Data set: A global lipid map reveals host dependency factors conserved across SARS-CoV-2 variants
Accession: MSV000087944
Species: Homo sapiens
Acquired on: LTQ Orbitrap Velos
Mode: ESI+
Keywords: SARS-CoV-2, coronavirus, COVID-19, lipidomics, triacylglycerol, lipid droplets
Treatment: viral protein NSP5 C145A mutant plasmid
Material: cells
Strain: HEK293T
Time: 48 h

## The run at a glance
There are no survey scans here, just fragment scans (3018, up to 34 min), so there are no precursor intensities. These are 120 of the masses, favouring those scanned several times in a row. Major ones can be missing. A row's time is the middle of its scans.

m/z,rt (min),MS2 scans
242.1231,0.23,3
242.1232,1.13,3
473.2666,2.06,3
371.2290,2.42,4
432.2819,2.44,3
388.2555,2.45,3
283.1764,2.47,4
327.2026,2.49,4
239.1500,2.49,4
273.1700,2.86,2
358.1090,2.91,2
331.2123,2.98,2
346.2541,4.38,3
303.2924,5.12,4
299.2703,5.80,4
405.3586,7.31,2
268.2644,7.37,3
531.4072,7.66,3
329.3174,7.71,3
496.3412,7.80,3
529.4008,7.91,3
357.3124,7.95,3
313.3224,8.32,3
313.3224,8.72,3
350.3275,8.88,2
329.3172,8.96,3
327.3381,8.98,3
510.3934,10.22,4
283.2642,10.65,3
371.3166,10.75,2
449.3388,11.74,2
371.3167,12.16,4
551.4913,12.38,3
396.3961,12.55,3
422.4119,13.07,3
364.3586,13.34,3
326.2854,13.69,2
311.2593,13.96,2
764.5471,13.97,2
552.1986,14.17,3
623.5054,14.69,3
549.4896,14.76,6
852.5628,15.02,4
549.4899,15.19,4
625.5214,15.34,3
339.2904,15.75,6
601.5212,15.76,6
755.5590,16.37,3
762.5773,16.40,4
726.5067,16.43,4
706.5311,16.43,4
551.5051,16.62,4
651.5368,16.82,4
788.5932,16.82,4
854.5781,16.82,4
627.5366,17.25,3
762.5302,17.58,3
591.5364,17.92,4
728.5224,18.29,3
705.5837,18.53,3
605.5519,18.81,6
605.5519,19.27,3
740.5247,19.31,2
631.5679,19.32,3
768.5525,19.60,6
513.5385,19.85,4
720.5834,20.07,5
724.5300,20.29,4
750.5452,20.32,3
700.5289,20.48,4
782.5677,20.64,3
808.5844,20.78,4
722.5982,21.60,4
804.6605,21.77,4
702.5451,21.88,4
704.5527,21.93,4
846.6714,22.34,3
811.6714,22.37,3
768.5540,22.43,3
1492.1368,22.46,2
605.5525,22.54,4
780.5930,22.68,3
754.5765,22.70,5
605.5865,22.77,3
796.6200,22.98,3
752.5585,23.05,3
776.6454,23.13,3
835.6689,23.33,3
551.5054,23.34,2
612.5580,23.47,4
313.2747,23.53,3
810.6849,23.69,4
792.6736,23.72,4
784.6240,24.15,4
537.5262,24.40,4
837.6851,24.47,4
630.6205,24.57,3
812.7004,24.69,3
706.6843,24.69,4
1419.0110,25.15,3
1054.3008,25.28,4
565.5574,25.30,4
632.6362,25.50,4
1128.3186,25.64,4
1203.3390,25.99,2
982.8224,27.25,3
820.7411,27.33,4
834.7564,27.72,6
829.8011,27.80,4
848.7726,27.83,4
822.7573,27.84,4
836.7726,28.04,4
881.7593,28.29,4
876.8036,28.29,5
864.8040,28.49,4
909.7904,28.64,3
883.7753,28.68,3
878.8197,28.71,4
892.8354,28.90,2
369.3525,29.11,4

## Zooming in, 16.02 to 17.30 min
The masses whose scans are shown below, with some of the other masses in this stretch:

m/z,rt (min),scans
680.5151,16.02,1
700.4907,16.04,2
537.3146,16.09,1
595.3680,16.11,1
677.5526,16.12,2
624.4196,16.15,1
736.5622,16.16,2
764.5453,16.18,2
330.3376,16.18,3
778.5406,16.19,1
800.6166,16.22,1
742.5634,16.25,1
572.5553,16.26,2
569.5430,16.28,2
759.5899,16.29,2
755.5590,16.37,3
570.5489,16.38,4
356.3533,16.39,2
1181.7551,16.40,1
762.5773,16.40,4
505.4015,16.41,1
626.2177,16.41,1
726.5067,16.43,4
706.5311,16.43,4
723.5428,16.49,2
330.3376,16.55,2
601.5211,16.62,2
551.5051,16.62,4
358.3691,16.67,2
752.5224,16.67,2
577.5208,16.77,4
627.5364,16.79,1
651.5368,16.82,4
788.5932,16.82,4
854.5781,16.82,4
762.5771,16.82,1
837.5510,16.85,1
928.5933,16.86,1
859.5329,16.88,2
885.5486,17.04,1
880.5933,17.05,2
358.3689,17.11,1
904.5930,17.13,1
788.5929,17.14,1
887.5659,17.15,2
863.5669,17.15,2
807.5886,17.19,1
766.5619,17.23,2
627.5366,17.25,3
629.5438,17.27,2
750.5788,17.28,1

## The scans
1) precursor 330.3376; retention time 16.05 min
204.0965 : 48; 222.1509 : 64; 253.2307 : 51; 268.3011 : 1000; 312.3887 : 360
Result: C20H44NO2+; most likely C20H43NO2 as [M+H]+. No structure assigned.
Peak assignments: 268.3011 = C18H38N+ (loss of C2H6O2)

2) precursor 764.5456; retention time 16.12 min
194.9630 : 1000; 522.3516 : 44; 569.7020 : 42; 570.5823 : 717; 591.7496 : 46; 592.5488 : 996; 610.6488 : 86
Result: Tentative composition C40H79NO10P+. A better scan would help confirm this.

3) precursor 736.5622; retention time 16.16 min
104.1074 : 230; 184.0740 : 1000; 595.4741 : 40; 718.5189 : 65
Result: Tentative composition C38H79N3O8P+.
Peak assignments: 104.1074 = C5H14NO+; 184.0740 = C5H15NO4P+

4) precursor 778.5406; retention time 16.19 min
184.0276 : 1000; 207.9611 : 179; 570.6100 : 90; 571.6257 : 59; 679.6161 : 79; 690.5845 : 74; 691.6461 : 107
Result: Tentative composition C44H77NO8P+.

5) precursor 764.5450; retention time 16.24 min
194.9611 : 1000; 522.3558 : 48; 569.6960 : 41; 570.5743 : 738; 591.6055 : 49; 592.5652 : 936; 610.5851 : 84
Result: Tentative composition C40H79NO10P+. A better scan would help confirm this.

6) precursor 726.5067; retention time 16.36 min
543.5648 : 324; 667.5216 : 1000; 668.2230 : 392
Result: Tentative composition C38H74NNaO8P+. A better scan would help confirm this. Some main peaks are unassigned, so the spectrum may be mixed.

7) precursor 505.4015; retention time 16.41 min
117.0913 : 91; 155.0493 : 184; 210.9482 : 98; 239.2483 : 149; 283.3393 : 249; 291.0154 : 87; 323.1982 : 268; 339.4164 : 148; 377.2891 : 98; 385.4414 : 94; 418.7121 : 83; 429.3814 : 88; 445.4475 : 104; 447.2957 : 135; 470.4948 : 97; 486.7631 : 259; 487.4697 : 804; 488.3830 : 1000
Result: Tentative composition C30H53N2O4+. A better scan would help confirm this. Some main peaks are unassigned, so the spectrum may be mixed.

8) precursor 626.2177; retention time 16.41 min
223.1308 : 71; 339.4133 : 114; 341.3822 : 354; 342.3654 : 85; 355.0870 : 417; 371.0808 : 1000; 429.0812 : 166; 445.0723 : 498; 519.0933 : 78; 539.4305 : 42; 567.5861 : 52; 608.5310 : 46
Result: Likely siloxane background ion. A better scan would help confirm this.

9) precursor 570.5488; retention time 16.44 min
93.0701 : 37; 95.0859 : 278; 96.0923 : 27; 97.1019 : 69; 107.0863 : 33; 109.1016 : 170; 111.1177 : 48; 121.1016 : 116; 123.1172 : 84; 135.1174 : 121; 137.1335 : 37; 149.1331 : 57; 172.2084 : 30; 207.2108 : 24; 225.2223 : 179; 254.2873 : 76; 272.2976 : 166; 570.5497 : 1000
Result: Tentative composition C35H72NO4+. A better scan would help confirm this.
Peak assignments: 93.0701 = C7H9+; 95.0859 = C7H11+; 97.1019 = C7H13+; 107.0863 = C8H11+; 109.1016 = C8H13+; 111.1177 = C8H15+; 121.1016 = C9H13+; 123.1172 = C9H15+; 135.1174 = C10H15+; 137.1335 = C10H17+; 149.1331 = C11H17+; 207.2108 = C15H27+; 225.2223 = C15H29O+; 570.5497 = C35H72NO4+ (precursor)

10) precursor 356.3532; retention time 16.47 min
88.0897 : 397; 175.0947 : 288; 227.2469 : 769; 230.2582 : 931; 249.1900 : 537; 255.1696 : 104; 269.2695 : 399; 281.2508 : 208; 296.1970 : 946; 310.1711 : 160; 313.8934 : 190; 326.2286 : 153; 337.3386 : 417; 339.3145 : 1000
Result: The ion is C22H46NO2+.

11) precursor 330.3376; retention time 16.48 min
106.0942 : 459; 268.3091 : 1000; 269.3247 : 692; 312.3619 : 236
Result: Tentative composition C20H44NO2+. Some main peaks are unassigned, so the spectrum may be mixed.

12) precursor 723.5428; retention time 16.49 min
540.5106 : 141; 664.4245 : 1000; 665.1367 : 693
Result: The ion is C39H77N2NaO6P+. A better scan would help confirm this. Some main peaks are unassigned, so the spectrum may be mixed.

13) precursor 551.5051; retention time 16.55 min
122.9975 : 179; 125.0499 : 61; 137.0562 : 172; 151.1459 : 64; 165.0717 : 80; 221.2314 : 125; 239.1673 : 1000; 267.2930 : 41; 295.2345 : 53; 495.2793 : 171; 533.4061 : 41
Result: The ion is C35H67O4+. A better scan would help confirm this. Some main peaks are unassigned, so the spectrum may be mixed.

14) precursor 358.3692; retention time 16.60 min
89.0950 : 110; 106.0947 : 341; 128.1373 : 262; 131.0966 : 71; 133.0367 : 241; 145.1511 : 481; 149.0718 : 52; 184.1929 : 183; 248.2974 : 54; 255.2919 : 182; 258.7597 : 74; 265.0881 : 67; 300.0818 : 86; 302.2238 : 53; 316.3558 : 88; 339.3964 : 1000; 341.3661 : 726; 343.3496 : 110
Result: Tentative composition C22H48NO2+.

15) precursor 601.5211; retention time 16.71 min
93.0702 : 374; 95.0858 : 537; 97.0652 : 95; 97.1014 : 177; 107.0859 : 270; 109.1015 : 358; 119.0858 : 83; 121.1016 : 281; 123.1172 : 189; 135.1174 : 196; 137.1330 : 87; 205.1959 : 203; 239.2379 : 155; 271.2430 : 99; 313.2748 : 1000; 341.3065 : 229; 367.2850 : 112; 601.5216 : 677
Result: Tentative composition C39H69O4+.
Peak assignments: 93.0702 = C7H9+; 95.0858 = C7H11+; 97.0652 = C6H9O+; 97.1014 = C7H13+; 107.0859 = C8H11+; 109.1015 = C8H13+; 119.0858 = C9H11+; 121.1016 = C9H13+; 123.1172 = C9H15+; 135.1174 = C10H15+; 137.1330 = C10H17+; 205.1959 = C15H25+; 239.2379 = C16H31O+; 271.2430 = C20H31+; 313.2748 = C19H37O3+; 341.3065 = C21H41O3+; 367.2850 = C22H39O4+; 601.5216 = C39H69O4+ (precursor)

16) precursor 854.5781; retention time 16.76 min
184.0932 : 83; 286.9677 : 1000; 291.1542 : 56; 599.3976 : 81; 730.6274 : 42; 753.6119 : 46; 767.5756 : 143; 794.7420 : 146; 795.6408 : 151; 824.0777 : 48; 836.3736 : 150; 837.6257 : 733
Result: Tentative composition C43H85NO13P+. A better scan would help confirm this.

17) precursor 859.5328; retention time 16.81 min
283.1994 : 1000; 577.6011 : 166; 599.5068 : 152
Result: Tentative composition C43H81NaO13P+. A better scan would help confirm this. Some main peaks are unassigned, so the spectrum may be mixed.

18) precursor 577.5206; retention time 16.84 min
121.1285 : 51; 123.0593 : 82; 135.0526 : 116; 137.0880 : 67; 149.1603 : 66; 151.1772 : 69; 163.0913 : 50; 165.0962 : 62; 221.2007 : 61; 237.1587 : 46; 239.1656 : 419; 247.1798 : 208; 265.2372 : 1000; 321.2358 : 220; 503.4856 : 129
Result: Tentative composition C37H69O4+. A better scan would help confirm this. Some main peaks are unassigned, so the spectrum may be mixed.

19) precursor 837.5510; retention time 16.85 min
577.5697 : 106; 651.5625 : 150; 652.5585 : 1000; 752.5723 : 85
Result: Tentatively the lipid PI 34:1 (C43H81O13P, [M+H]+). Another ion of the same compound would help confirm this.

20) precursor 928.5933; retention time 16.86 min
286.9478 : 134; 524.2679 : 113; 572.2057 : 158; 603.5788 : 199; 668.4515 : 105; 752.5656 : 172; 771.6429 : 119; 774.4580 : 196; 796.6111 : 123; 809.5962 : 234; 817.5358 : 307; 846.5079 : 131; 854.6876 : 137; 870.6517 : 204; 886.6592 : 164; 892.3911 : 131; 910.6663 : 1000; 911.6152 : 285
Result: Tentative composition C49H87NO13P+.

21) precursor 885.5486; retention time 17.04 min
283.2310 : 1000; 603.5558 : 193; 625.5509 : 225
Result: Tentative composition C45H83NaO13P+. A better scan would help confirm this. Some main peaks are unassigned, so the spectrum may be mixed.

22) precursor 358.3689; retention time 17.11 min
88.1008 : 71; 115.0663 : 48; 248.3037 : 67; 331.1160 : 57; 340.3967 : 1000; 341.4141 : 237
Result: Tentative composition C22H48NO2+.

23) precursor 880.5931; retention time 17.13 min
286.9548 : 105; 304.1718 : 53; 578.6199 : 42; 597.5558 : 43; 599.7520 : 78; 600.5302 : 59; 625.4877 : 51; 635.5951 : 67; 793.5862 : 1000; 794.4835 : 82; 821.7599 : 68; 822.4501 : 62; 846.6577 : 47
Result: Tentative composition C45H87NO13P+.
Peak assignments: 794.4835 = C39H73NO13P+ (loss of C6H14)

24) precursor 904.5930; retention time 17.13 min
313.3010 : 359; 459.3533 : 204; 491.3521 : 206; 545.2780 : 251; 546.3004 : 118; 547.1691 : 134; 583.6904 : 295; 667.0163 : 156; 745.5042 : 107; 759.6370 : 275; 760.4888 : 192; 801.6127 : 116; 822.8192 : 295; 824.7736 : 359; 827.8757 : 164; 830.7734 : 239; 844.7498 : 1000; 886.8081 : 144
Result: Tentative composition C47H87NO13P+. Some main peaks are unassigned, so the spectrum may be mixed.

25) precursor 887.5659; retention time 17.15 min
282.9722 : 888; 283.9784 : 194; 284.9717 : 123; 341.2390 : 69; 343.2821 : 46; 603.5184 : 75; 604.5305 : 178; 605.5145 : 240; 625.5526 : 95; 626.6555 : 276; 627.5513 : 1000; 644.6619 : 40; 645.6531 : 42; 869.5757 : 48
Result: Likely the lipid PI 38:4 (C47H83O13P, [M+H]+). A better scan would help confirm this.
Peak assignments: 605.5145 = C38H69O5+

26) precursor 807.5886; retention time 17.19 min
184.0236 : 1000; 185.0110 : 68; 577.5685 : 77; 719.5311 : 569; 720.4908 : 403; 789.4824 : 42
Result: Tentative composition C42H84N2O10P+. A better scan would help confirm this.

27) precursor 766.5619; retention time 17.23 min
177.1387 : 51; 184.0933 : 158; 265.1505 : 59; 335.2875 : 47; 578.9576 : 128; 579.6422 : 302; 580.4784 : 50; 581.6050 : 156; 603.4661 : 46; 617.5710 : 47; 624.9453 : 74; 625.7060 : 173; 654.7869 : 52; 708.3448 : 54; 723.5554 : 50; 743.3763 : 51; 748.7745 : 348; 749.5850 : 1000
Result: Tentative composition C40H81NO10P+. Some main peaks are unassigned, so the spectrum may be mixed.

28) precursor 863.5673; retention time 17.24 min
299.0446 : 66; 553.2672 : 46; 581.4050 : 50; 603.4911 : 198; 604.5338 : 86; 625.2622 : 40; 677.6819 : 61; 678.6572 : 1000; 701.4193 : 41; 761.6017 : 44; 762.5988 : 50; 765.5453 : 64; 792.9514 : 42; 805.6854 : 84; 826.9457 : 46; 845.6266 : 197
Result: Tentative composition C45H84O13P+. Another ion of the same compound would help confirm this. Some main peaks are unassigned, so the spectrum may be mixed.

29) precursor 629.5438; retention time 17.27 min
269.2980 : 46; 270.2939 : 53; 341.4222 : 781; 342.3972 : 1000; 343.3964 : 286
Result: Tentative composition C41H71O4+. The selected precursor is its M+2 isotope peak.

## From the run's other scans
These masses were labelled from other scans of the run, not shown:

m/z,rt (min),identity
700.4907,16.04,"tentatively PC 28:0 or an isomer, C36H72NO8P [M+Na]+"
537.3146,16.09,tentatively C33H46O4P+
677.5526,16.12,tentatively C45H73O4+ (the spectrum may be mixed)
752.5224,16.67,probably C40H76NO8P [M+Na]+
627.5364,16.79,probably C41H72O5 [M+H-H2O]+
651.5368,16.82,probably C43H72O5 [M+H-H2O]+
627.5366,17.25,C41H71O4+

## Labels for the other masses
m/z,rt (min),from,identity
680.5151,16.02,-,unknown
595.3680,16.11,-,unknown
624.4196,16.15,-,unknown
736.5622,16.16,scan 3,tentatively C38H79N3O8P+
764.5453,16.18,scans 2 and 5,tentatively C40H79NO10P+
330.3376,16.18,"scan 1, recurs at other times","probably C20H43NO2 [M+H]+ (perhaps background, or a peak's tail)"
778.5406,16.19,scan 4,tentatively C44H77NO8P+
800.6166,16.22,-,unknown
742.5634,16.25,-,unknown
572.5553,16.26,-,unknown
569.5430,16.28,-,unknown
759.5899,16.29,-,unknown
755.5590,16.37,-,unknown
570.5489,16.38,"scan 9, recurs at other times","tentatively C35H72NO4+ (perhaps background, or a peak's tail)"
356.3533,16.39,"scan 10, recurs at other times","probably C22H46NO2+ (perhaps background, or a peak's tail)"
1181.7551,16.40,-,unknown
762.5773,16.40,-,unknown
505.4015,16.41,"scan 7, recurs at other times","tentatively C30H53N2O4+ (the spectrum may be mixed) (perhaps background, or a peak's tail)"
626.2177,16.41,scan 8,probably a siloxane background ion
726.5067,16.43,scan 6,tentatively C38H74NNaO8P+ (the spectrum may be mixed)
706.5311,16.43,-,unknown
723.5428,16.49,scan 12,probably C39H77N2NaO6P+ (the spectrum may be mixed)
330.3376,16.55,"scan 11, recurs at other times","tentatively C20H44NO2+ (the spectrum may be mixed) (perhaps background, or a peak's tail)"
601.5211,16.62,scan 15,tentatively C39H69O4+
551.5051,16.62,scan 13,probably C35H67O4+ (the spectrum may be mixed)
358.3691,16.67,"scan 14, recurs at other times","tentatively C22H48NO2+ (perhaps background, or a peak's tail)"
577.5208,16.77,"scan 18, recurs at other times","tentatively C37H69O4+ (the spectrum may be mixed) (perhaps background, or a peak's tail)"
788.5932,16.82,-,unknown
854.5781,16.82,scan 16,tentatively C43H85NO13P+
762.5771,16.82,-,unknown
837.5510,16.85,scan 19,"tentatively PI 34:1, C43H81O13P [M+H]+"
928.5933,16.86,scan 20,tentatively C49H87NO13P+
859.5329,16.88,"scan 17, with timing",probably [M+Na]+ of the molecule that gives 837.5510 (tentatively PI 34:1)
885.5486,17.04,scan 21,tentatively C45H83NaO13P+ (the spectrum may be mixed)
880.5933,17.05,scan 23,tentatively C45H87NO13P+
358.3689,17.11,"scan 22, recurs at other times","tentatively C22H48NO2+ (perhaps background, or a peak's tail)"
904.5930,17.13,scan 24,tentatively C47H87NO13P+ (the spectrum may be mixed)
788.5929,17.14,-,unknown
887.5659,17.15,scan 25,"likely PI 38:4, C47H83O13P [M+H]+"
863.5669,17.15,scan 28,tentatively C45H84O13P+ (the spectrum may be mixed)
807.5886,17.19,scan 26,tentatively C42H84N2O10P+
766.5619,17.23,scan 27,tentatively C40H81NO10P+ (the spectrum may be mixed)
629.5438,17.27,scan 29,perhaps an isotope peak of C41H71O4+
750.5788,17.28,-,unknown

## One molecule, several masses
- At 16.85 min, 2 masses probably come from one molecule, tentatively PI 34:1 (C43H81O13P): 837.5510 [M+H]+ and 859.5329 [M+Na]+.